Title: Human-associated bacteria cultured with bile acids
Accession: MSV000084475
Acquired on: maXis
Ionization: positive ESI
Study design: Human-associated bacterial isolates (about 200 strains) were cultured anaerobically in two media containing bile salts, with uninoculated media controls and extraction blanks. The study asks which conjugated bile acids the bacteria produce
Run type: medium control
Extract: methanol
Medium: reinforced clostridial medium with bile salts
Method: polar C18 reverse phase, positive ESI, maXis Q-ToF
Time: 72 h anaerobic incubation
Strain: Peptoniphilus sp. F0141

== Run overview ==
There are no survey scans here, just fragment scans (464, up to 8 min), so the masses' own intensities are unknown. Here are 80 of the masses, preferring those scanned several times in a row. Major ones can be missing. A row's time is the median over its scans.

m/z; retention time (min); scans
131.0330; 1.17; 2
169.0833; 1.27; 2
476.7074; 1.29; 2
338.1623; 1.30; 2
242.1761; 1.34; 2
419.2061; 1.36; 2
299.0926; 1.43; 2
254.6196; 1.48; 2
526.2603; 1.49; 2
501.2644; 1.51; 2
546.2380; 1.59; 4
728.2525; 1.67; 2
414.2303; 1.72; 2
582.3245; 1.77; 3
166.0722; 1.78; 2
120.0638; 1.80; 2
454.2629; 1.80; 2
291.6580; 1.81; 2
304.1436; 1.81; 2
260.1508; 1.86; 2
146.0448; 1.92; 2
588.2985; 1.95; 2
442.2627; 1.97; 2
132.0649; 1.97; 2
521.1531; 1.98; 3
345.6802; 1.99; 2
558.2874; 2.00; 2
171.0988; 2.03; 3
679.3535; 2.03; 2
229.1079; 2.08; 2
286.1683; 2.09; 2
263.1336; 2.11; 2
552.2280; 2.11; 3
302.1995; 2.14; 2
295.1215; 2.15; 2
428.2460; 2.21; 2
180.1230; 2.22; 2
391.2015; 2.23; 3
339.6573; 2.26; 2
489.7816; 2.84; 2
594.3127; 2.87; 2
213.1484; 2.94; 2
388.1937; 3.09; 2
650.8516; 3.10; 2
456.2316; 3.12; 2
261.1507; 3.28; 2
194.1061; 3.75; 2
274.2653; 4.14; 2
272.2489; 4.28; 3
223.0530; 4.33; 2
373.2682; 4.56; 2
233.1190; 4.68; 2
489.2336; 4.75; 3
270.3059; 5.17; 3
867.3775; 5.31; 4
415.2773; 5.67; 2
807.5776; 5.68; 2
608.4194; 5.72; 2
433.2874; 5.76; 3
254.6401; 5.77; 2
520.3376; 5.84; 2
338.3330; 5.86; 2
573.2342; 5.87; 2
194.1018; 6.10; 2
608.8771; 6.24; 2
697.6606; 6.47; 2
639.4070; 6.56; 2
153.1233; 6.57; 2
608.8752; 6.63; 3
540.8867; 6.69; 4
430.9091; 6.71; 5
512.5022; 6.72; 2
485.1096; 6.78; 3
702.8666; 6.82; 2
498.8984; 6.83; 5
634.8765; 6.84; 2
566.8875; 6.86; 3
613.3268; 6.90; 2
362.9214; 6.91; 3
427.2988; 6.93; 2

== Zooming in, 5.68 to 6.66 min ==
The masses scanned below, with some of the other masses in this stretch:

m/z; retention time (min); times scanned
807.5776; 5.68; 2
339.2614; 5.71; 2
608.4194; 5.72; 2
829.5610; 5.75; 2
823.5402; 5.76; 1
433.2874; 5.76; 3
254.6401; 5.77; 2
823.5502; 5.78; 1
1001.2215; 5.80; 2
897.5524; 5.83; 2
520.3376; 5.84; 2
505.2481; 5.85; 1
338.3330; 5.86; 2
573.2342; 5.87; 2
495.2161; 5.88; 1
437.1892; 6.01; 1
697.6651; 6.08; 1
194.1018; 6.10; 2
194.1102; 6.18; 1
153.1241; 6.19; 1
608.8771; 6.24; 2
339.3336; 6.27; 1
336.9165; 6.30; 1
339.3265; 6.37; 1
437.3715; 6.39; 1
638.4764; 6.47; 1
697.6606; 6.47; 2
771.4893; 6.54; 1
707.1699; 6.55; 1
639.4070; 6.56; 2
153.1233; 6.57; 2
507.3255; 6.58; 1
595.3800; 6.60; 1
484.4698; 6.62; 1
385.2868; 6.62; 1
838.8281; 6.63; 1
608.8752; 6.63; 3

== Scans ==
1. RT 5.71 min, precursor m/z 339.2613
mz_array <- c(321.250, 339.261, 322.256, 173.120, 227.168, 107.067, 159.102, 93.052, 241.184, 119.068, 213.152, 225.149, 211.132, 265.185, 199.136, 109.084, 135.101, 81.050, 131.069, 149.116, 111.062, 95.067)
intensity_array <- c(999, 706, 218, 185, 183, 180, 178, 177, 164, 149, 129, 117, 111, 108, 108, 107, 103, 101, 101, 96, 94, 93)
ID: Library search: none. Formula: undetermined. Mass differences fit H2O to 321.250. Low-mass fragments fit 159.102 C8H15O3+, 135.101 C6H15O3+.

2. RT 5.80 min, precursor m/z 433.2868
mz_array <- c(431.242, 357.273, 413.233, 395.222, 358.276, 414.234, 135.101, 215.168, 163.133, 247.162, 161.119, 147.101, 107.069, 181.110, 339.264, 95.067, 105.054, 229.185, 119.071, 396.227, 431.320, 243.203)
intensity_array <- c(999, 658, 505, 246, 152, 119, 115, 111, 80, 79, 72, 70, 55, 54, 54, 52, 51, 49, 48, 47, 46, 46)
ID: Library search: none. Formula: undetermined. Low-mass fragments fit 163.133 C8H19O3+, 135.101 C6H15O3+.

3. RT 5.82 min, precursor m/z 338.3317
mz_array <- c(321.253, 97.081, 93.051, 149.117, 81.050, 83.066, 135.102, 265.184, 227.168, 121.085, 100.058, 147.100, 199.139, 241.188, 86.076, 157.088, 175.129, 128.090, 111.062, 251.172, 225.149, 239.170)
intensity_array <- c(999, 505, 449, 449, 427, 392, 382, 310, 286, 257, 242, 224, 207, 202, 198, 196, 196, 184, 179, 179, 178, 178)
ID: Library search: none. Formula: undetermined. Low-mass fragments fit 135.102 C6H15O3+.

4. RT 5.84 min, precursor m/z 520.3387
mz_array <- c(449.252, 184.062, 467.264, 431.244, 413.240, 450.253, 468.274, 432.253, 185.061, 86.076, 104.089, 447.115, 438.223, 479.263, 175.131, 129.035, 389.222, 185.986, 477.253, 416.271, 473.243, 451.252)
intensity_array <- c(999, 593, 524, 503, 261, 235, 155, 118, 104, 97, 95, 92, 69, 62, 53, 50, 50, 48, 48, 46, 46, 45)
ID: The ion is C26H51NO7P+. This scan alone may not settle the call.

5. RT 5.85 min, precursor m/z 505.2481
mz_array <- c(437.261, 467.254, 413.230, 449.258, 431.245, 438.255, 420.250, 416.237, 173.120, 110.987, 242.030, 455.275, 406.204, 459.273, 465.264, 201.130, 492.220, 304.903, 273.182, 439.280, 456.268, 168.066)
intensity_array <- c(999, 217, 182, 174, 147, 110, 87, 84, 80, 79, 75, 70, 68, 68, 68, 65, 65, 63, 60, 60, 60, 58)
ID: Best ion formula, uncertain: C25H37N4O5S+. This scan alone may not settle the call.

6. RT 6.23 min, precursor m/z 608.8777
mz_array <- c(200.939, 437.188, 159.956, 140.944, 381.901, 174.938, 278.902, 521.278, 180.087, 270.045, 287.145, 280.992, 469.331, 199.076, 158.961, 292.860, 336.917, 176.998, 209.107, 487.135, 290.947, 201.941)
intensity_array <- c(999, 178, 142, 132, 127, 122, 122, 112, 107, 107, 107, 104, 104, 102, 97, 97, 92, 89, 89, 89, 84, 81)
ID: Likely inorganic or metal-containing ion. This scan alone may not settle the call.

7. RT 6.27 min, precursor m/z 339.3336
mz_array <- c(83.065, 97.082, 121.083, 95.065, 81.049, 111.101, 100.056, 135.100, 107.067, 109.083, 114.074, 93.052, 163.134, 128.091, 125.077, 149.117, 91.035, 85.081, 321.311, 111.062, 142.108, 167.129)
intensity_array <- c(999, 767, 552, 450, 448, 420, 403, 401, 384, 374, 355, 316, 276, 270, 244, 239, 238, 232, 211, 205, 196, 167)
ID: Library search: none. Formula: undetermined.

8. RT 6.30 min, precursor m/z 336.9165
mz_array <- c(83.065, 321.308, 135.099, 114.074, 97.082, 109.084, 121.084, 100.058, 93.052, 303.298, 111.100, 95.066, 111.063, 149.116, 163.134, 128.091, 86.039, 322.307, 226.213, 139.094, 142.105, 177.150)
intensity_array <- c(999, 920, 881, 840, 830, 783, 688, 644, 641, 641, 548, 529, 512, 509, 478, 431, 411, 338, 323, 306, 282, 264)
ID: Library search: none. Formula: undetermined.

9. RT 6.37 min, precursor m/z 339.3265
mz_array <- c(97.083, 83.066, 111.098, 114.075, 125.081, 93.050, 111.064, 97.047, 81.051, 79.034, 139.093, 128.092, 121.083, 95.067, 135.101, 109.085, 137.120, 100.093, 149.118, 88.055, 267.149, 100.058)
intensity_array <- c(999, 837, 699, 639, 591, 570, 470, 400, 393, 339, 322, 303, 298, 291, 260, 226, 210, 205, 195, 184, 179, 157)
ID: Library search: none. Formula: undetermined. Low-mass fragments fit 135.101 C6H15O3+.

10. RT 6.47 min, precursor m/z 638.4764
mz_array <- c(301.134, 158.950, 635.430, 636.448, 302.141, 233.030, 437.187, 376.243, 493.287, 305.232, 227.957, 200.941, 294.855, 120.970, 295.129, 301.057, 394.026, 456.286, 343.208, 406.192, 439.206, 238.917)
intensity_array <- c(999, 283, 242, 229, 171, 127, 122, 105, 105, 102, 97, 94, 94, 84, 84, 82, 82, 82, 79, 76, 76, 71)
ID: Best ion formula, uncertain: C33H69NO8P+. This scan alone may not settle the call.
Peak formulas, by exact mass:
- 295.129 C12H24O6P+
- 305.232 C16H33O5+

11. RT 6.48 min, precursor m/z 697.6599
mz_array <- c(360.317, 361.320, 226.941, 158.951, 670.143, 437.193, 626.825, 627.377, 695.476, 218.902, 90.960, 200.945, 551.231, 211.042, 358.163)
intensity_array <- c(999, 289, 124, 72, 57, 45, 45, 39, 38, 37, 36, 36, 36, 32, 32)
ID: The ion is C44H86N2NaO2+. This scan alone may not settle the call. Some main peaks are unassigned, so the spectrum may be mixed.

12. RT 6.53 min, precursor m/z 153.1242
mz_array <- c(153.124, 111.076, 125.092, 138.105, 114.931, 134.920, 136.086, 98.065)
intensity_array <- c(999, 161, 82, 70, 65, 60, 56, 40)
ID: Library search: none. Formula: undetermined. Mass differences fit C2H4 to 125.092.

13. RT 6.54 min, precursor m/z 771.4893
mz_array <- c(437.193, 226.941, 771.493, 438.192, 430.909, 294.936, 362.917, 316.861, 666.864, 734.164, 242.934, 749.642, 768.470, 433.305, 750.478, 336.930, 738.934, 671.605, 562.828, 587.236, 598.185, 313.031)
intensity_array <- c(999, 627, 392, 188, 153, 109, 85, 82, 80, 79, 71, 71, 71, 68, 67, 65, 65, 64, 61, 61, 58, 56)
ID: Likely the lipid PS 34:5 (C40H68NO10P, [M+NH4]+). This scan alone may not settle the call.
Peak formulas, by exact mass:
- 433.305 C25H41N2O4+
- 438.192 C21H31N2O6P+•
- 771.493 C40H72N2O10P+ precursor

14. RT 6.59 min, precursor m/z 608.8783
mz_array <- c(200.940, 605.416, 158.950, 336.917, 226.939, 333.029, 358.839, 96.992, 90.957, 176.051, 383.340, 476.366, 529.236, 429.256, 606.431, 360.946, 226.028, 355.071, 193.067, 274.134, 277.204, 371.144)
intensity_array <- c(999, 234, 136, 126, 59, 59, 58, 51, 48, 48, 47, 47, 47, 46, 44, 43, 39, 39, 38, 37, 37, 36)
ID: Likely inorganic or metal-containing ion. This scan alone may not settle the call.

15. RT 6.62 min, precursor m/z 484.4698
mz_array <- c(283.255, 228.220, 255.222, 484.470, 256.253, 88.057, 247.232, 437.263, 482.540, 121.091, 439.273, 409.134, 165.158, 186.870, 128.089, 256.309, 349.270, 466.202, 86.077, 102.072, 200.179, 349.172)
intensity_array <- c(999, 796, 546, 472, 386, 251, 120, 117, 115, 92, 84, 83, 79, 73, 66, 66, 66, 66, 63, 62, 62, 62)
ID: Best ion formula, uncertain: C30H62NO3+. This scan alone may not settle the call. Some main peaks are unassigned, so the spectrum may be mixed.

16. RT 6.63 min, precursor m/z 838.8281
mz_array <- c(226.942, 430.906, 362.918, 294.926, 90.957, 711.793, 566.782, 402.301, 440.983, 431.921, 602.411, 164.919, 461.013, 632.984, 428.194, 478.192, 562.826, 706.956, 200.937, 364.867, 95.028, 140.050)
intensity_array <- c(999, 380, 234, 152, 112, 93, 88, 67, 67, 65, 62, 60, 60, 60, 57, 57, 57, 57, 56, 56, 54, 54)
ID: Likely salt cluster ion: C9H8O17F12P2Na7+. This scan alone may not settle the call.

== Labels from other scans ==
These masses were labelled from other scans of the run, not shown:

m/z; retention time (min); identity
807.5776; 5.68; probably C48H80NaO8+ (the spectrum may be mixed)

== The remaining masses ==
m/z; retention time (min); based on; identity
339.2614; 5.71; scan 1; unknown
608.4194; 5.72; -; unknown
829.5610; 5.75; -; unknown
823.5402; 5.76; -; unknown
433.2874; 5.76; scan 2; unknown
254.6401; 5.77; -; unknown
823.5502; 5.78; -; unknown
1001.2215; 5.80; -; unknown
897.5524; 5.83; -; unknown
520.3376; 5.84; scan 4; probably C26H51NO7P+
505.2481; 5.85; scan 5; tentatively C25H37N4O5S+
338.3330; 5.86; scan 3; unknown
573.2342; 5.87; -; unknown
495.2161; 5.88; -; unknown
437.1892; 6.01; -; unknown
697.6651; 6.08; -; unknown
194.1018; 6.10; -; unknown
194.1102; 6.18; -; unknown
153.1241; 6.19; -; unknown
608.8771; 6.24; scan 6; probably an inorganic or metal-containing ion
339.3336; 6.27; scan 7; unknown
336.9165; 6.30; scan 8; unknown
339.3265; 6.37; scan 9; unknown
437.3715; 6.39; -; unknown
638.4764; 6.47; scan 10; tentatively C33H69NO8P+
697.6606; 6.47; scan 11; probably C44H86N2NaO2+ (the spectrum may be mixed)
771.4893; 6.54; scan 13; likely PS 34:5, C40H68NO10P [M+NH4]+
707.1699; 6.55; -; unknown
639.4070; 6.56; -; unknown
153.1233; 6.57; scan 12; unknown
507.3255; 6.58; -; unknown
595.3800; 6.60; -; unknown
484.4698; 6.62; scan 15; tentatively C30H62NO3+ (the spectrum may be mixed)
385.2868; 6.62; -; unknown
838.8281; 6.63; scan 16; probably a salt cluster ion
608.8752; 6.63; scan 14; probably an inorganic or metal-containing ion